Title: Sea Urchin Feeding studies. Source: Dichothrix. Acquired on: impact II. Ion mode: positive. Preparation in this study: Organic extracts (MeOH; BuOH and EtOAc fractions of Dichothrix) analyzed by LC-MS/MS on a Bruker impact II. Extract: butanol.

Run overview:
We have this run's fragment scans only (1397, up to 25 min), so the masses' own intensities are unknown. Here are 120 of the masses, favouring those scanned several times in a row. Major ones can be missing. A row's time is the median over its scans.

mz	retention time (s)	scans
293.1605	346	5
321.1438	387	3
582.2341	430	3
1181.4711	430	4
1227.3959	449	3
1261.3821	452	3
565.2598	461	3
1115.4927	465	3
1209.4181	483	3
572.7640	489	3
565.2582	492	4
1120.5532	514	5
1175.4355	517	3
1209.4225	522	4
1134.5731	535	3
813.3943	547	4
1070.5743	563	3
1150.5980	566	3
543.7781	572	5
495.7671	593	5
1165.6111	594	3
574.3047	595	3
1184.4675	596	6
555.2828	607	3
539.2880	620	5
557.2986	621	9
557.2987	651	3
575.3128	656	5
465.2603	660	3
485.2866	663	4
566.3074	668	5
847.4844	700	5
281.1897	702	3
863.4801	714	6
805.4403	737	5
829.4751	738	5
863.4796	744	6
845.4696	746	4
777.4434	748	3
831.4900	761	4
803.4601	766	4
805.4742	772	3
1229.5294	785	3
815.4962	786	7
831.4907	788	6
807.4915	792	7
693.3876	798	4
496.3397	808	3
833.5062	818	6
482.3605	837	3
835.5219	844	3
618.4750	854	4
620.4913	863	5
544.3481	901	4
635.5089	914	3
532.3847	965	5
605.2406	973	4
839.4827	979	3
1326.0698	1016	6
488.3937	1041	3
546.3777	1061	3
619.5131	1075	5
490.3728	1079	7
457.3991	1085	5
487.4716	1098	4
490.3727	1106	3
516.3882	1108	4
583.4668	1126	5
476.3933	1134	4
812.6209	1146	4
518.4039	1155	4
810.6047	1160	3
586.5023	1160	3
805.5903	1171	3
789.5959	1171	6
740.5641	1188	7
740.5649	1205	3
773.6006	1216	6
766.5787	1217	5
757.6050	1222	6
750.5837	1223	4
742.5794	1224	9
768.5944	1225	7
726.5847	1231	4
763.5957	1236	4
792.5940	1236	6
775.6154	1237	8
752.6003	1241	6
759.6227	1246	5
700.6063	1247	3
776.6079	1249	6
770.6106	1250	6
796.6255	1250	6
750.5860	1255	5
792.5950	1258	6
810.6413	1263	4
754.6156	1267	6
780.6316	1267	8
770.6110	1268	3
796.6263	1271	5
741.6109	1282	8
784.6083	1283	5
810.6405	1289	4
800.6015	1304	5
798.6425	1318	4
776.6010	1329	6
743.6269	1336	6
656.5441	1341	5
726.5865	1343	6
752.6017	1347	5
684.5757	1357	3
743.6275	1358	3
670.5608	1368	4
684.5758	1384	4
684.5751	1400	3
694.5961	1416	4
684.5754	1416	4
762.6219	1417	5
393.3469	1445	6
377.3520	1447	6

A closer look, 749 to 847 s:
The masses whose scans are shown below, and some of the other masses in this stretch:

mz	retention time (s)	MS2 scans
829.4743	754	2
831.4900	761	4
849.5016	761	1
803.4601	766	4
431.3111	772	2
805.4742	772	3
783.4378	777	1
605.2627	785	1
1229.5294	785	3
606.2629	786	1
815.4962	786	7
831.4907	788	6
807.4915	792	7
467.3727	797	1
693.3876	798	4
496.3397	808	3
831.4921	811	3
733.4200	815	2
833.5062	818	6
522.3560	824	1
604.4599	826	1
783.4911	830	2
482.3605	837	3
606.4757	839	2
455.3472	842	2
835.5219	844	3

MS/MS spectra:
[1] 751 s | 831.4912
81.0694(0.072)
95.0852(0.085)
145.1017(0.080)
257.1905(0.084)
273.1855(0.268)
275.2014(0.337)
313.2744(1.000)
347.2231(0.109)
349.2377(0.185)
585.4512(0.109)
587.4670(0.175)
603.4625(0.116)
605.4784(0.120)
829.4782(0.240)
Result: By mass alone: 145.1017 C11H13+, 95.0852 C7H11+, 81.0694 C6H9+. No confident formula. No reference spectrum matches.

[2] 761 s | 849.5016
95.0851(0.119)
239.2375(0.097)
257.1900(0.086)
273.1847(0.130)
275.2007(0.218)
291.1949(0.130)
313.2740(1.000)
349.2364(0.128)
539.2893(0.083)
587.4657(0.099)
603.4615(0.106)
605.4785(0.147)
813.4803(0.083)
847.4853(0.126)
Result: By mass alone: 95.0851 C7H11+. No confident formula. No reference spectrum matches.

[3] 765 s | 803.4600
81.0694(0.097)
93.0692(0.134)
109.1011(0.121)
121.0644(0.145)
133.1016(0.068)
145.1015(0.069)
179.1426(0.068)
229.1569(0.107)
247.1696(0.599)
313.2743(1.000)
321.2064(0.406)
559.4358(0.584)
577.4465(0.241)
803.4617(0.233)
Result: By mass alone: 145.1015 C11H13+, 133.1016 C10H13+, 109.1011 C8H13+, 93.0692 C7H9+, 81.0694 C6H9+. No confident formula. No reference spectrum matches.

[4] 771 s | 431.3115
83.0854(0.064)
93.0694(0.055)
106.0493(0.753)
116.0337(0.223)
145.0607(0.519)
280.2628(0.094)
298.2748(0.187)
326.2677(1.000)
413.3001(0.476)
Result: Likely formula C22H42N2O6 ([M+H]+, ion C22H43N2O6+). Class: Carboxylic acids and derivatives.
Possible structures for C22H42N2O6 [M+H]+ (probability):
  N-3-hydroxy-13-methyl-hexadecanoyl glycyl-serine, CC(C)CCCCCCCCCCCC(O)CC(=O)NCC(=O)NC(CO)C(=O)O (0.46)
  CCCCCCCCCCCCCCC(O)CC(=O)NCC(=O)NC(CO)C(=O)O (in silico) (0.04)
  other (0.50)
Peak formulas, by exact mass:
  m/z 83.0854 C6H11+
  m/z 93.0694 C7H9+
  m/z 106.0493 C3H8NO3+
  m/z 116.0337 C4H6NO3+
  m/z 145.0607 C5H9N2O3+
  m/z 280.2628 C18H34NO+
  m/z 298.2748 C18H36NO2+
  m/z 326.2677 C19H36NO3+
  m/z 413.3001 C22H41N2O5+ (loss of H2O)

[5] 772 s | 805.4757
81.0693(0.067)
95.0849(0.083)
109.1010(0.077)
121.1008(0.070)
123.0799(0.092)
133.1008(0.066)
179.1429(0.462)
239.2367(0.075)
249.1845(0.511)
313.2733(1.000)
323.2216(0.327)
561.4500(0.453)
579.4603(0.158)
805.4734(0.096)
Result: By mass alone: 133.1008 C10H13+, 121.1008 C9H13+, 109.1010 C8H13+, 95.0849 C7H11+, 81.0693 C6H9+. No confident formula. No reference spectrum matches.

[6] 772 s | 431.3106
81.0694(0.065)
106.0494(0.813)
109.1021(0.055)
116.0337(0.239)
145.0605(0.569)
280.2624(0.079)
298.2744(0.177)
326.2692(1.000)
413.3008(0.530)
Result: Likely formula C22H42N2O6 ([M+H]+, ion C22H43N2O6+).
Peak formulas, by exact mass:
  m/z 81.0694 C6H9+
  m/z 106.0494 C3H8NO3+
  m/z 116.0337 C4H6NO3+
  m/z 145.0605 C5H9N2O3+
  m/z 280.2624 C18H34NO+
  m/z 298.2744 C18H36NO2+
  m/z 326.2692 C19H36NO3+
  m/z 413.3008 C22H41N2O5+ (loss of H2O)

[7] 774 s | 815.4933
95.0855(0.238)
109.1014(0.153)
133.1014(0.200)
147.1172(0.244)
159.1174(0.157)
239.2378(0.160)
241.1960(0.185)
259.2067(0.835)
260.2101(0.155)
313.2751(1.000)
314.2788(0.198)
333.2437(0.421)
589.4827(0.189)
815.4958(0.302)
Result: By mass alone: 147.1172 C11H15+, 133.1014 C10H13+, 109.1014 C8H13+, 95.0855 C7H11+. No confident formula. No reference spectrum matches.

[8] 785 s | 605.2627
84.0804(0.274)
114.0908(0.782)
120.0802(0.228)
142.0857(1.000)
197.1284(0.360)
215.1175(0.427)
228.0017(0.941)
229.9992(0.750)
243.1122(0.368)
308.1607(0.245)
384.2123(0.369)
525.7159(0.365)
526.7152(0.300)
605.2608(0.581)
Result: By mass alone: 120.0802 C8H10N+, 84.0804 C5H10N+. Possible markers: 120.0802 (phenylalanine immonium), 84.0804 (lysine or pipecolate immonium). No confident formula. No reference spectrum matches.

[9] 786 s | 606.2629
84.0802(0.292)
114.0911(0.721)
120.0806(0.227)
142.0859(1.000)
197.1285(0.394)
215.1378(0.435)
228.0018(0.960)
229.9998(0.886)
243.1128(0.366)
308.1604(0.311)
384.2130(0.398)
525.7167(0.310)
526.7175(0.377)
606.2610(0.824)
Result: By mass alone: 120.0806 C8H10N+, 114.0911 C6H12NO+, 84.0802 C5H10N+. Possible markers: 120.0806 (phenylalanine immonium), 84.0802 (lysine or pipecolate immonium). No confident formula. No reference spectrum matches.

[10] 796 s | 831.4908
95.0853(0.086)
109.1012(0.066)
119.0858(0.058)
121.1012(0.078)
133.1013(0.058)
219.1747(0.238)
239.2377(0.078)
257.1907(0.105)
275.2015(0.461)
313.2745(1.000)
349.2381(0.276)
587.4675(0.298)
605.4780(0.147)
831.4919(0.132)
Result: By mass alone: 133.1013 C10H13+, 121.1012 C9H13+, 119.0858 C9H11+, 109.1012 C8H13+, 95.0853 C7H11+. No confident formula. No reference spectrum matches.

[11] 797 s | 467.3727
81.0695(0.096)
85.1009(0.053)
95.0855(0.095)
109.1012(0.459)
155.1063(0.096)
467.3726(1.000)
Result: Best ion formula, uncertain: C28H51O5+.
Peak formulas, by exact mass:
  m/z 81.0695 C6H9+
  m/z 85.1009 C6H13+
  m/z 95.0855 C7H11+
  m/z 109.1012 C8H13+
  m/z 155.1063 C9H15O2+
  m/z 467.3726 precursor

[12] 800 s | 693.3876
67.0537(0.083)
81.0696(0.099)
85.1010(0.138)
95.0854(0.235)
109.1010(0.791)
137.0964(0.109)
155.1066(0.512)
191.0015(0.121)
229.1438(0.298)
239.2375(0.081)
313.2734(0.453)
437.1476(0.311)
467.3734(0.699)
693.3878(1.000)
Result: Candidate ion formulas, none certain: C34H61O12S+, score 0.70. If right, neutral C34H60O12S, [M+H]+. If C34H61O12S+: peaks explained: 467.3734 C28H51O5+, 437.1476 C18H29O10S+, 313.2734 C19H37O3+, 239.2375 C16H31O+, 229.1438 C12H21O4+, 191.0015 C6H7O5S+, 155.1066 C9H15O2+, 137.0964 C9H13O+, 109.1010 C8H13+, 95.0854 C7H11+, 85.1010 C6H13+, 81.0696 C6H9+, 67.0537 C5H7+. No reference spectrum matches.

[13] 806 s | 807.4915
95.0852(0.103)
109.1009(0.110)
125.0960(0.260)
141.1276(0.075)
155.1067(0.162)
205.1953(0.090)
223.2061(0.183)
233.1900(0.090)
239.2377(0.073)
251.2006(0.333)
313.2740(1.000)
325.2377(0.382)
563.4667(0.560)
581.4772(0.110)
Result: By mass alone: 155.1067 C9H15O2+, 141.1276 C9H17O+, 125.0960 C8H13O+, 109.1009 C8H13+, 95.0852 C7H11+. No confident formula. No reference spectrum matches.

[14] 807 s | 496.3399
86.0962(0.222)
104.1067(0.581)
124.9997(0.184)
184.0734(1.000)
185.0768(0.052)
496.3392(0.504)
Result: Fragments are those of a lysophosphatidylcholine. Mass fits LPC 16:0, C24H50NO7P, as [M+H]+.
Peak formulas, by exact mass:
  m/z 86.0962 C5H12N+
  m/z 104.1067 C5H14NO+
  m/z 124.9997 C2H6O4P+
  m/z 184.0734 C5H15NO4P+
  m/z 496.3392 precursor

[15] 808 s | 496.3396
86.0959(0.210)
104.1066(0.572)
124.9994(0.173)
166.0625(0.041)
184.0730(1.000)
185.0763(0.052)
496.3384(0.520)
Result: Level 3: LPC 16:0 | C24H50NO7P | [M+H]+.
Peak formulas, by exact mass:
  m/z 86.0959 C5H12N+
  m/z 104.1066 C5H14NO+
  m/z 124.9994 C2H6O4P+
  m/z 166.0625 C5H13NO3P+
  m/z 184.0730 C5H15NO4P+
  m/z 496.3384 precursor

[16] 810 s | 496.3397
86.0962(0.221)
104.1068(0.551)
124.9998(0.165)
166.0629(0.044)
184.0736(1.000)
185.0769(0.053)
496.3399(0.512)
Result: Level 3: LPC 16:0 | C24H50NO7P | [M+H]+.
Peak formulas, by exact mass:
  m/z 86.0962 C5H12N+
  m/z 104.1068 C5H14NO+
  m/z 124.9998 C2H6O4P+
  m/z 166.0629 C5H13NO3P+
  m/z 184.0736 C5H15NO4P+
  m/z 496.3399 precursor

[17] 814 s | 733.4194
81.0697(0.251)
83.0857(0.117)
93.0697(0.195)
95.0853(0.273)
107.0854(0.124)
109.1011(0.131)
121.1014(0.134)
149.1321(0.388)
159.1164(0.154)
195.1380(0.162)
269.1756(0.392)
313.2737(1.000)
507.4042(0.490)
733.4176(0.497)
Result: By mass alone: 159.1164 C12H15+, 149.1321 C11H17+, 121.1014 C9H13+, 109.1011 C8H13+, 107.0854 C8H11+, 95.0853 C7H11+, 93.0697 C7H9+, 83.0857 C6H11+, 81.0697 C6H9+. No confident formula. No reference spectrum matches.

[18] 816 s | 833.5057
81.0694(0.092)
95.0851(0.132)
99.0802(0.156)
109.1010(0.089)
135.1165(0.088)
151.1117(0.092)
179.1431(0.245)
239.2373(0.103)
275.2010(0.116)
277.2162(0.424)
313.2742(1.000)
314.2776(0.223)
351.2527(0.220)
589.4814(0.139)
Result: By mass alone: 151.1117 C10H15O+, 135.1165 C10H15+, 109.1010 C8H13+, 95.0851 C7H11+, 81.0694 C6H9+. No confident formula. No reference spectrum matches.

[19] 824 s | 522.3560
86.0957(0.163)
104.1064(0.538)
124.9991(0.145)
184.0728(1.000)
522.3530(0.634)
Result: The ion is C26H53NO7P+.
Peak formulas, by exact mass:
  m/z 86.0957 C5H12N+
  m/z 104.1064 C5H14NO+
  m/z 124.9991 C2H6O4P+
  m/z 184.0728 C5H15NO4P+
  m/z 522.3530 precursor

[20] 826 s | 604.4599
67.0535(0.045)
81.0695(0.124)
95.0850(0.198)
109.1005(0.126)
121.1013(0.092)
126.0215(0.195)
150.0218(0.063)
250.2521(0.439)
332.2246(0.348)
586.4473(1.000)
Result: Likely formula C33H65NO6S ([M+H]+, ion C33H66NO6S+).
Possible structures for C33H65NO6S [M+H]+ (probability):
  CC(C)CCCCCCCCCC=CC(O)C(CS(=O)(=O)O)NC(=O)C(O)CCCCCCCCCCCC(C)C (in silico) (0.21)
  CCCCCCCCCCCCC=CC(O)C(CS(=O)(=O)O)NC(=O)C(O)CCCCCCCCCCCCCC (0.07)
  other (0.72)
Peak formulas, by exact mass:
  m/z 67.0535 C5H7+
  m/z 81.0695 C6H9+
  m/z 95.0850 C7H11+
  m/z 109.1005 C8H13+
  m/z 121.1013 C9H13+
  m/z 126.0215 C2H8NO3S+
  m/z 150.0218 C4H8NO3S+
  m/z 250.2521 C17H32N+
  m/z 332.2246 C17H34NO3S+
  m/z 586.4473 C33H64NO5S+ (loss of H2O)

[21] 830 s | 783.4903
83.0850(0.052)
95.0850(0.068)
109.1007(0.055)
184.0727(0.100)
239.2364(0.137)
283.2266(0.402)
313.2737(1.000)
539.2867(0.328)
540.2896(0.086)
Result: By mass alone: 109.1007 C8H13+, 95.0850 C7H11+, 83.0850 C6H11+. No confident formula. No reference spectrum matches.

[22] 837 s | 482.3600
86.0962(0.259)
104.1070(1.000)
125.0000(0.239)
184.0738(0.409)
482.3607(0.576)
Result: Likely the lipid LPC O-16:0 (C24H52NO6P, [M+H]+).
Peak formulas, by exact mass:
  m/z 86.0962 C5H12N+
  m/z 104.1070 C5H14NO+
  m/z 125.0000 C2H6O4P+
  m/z 184.0738 C5H15NO4P+
  m/z 482.3607 precursor

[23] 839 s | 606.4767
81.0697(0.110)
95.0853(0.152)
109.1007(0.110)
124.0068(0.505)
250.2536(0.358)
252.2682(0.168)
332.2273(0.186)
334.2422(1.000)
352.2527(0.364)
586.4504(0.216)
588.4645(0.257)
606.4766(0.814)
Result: Likely formula C33H67NO6S ([M+H]+, ion C33H68NO6S+).
Possible structures for C33H67NO6S [M+H]+ (probability):
  CC(C)CCCCCCCCCCCC(O)C(=O)NC(CS(=O)(=O)O)C(O)CCCCCCCCCCCC(C)C (in silico) (0.07)
  CCCCCCCCCCCCCCC(O)C(=O)NC(CS(=O)(=O)O)C(O)CCCCCCCCCCCCCC (0.04)
  other (0.89)
Peak formulas, by exact mass:
  m/z 81.0697 C6H9+
  m/z 95.0853 C7H11+
  m/z 109.1007 C8H13+
  m/z 124.0068 C2H6NO3S+
  m/z 250.2536 C17H32N+
  m/z 252.2682 C17H34N+
  m/z 352.2527 C17H38NO4S+
  m/z 588.4645 C33H66NO5S+ (loss of H2O)
  m/z 606.4766 precursor

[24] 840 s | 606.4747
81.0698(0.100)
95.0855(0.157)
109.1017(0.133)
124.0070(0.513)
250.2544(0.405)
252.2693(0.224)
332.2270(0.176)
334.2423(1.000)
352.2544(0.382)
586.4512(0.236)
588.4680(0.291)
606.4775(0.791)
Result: By mass alone: 109.1017 C8H13+, 95.0855 C7H11+, 81.0698 C6H9+. No confident formula. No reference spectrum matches.

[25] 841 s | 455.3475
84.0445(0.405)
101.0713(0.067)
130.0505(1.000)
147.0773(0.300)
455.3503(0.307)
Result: The ion is C25H47N2O5+. This scan alone may not settle the call.
Peak formulas, by exact mass:
  m/z 84.0445 C4H6NO+
  m/z 101.0713 C4H9N2O+
  m/z 130.0505 C5H8NO3+
  m/z 455.3503 precursor

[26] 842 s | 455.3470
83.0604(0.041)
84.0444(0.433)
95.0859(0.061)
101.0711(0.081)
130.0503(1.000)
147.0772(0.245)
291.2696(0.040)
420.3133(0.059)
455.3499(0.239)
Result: Likely formula C25H46N2O5 ([M+H]+, ion C25H47N2O5+). Class: Carboxylic acids and derivatives.
Peak formulas, by exact mass:
  m/z 83.0604 C4H7N2+
  m/z 84.0444 C4H6NO+
  m/z 95.0859 C7H11+
  m/z 101.0711 C4H9N2O+
  m/z 130.0503 C5H8NO3+
  m/z 455.3499 precursor

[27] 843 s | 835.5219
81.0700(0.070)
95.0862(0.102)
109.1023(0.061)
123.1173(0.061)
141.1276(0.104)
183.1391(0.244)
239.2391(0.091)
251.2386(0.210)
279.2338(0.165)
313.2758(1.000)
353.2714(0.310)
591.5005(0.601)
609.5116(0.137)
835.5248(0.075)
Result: By mass alone: 141.1276 C9H17O+, 123.1173 C9H15+, 95.0862 C7H11+, 81.0700 C6H9+. No confident formula. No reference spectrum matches.

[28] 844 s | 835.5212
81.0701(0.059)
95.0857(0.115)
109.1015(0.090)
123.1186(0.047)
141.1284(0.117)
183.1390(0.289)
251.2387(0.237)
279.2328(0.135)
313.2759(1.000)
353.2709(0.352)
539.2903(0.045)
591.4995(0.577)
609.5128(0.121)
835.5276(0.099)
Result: By mass alone: 109.1015 C8H13+, 95.0857 C7H11+, 81.0701 C6H9+. No confident formula. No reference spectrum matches.

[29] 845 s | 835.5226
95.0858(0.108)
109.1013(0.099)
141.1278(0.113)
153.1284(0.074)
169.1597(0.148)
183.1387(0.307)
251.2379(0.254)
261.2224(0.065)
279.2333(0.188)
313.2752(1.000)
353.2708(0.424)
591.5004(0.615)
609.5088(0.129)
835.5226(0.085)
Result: By mass alone: 141.1278 C9H17O+, 109.1013 C8H13+, 95.0858 C7H11+. No confident formula. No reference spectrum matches.

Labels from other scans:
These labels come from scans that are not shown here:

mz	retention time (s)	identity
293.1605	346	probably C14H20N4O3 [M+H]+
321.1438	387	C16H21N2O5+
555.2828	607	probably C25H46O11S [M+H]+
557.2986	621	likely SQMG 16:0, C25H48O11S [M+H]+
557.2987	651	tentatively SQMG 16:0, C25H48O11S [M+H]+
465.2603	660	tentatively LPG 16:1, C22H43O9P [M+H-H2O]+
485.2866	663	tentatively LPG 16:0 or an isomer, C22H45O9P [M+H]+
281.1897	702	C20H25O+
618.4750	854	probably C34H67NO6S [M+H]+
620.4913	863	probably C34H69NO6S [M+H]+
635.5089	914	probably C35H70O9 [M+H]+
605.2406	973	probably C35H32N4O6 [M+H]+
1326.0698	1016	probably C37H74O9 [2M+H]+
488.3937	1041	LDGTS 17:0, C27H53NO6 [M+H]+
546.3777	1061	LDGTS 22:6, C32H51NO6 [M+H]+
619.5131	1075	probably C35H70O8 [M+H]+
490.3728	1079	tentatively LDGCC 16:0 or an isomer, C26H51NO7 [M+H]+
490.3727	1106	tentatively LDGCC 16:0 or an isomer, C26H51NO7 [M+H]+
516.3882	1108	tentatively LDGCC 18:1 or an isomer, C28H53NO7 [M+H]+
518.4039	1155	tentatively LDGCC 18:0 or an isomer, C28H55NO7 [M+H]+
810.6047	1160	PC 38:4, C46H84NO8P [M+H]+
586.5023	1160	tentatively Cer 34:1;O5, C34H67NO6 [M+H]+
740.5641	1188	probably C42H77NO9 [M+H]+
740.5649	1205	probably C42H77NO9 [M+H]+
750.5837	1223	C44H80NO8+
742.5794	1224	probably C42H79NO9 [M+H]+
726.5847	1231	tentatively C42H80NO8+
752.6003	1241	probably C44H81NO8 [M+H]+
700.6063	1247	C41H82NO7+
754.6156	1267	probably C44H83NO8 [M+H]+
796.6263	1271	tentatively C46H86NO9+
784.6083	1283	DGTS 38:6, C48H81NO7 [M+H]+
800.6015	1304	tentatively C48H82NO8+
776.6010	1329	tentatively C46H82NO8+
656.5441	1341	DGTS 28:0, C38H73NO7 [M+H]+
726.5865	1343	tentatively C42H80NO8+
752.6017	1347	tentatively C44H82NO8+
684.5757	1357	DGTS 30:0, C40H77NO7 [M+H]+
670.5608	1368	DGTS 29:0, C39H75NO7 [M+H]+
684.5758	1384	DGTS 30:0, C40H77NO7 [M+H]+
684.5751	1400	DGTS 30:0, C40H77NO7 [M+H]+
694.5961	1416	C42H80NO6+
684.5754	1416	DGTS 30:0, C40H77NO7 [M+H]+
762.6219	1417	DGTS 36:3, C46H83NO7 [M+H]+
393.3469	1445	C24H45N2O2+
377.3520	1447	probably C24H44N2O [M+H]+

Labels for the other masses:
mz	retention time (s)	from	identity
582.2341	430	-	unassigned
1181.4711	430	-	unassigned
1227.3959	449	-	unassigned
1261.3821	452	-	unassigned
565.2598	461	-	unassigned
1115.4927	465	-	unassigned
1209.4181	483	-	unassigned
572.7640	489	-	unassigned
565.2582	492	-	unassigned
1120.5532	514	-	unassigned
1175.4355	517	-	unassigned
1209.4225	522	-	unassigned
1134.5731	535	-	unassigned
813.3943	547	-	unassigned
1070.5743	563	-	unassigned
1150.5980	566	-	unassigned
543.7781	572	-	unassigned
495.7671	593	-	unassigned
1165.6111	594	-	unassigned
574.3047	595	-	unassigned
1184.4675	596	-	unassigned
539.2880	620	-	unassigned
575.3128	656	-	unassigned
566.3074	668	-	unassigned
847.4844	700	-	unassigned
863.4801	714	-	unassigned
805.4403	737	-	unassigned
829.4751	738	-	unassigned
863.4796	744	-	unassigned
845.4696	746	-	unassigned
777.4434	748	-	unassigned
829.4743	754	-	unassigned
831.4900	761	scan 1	unassigned
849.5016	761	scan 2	unassigned
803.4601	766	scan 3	unassigned
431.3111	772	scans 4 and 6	probably C22H42N2O6 [M+H]+
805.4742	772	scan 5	unassigned
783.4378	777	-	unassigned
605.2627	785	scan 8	unassigned
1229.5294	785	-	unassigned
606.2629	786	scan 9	unassigned
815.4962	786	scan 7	unassigned
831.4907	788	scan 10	unassigned
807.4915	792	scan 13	unassigned
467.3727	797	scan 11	tentatively C28H51O5+
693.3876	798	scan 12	unassigned
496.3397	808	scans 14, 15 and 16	LPC 16:0, C24H50NO7P [M+H]+
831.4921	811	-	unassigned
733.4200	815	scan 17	unassigned
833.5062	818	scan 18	unassigned
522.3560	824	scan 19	C26H53NO7P+
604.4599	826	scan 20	probably C33H65NO6S [M+H]+
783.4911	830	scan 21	unassigned
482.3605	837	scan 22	likely LPC O-16:0, C24H52NO6P [M+H]+
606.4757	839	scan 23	probably C33H67NO6S [M+H]+
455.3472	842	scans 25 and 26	probably C25H46N2O5 [M+H]+
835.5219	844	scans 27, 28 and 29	unassigned
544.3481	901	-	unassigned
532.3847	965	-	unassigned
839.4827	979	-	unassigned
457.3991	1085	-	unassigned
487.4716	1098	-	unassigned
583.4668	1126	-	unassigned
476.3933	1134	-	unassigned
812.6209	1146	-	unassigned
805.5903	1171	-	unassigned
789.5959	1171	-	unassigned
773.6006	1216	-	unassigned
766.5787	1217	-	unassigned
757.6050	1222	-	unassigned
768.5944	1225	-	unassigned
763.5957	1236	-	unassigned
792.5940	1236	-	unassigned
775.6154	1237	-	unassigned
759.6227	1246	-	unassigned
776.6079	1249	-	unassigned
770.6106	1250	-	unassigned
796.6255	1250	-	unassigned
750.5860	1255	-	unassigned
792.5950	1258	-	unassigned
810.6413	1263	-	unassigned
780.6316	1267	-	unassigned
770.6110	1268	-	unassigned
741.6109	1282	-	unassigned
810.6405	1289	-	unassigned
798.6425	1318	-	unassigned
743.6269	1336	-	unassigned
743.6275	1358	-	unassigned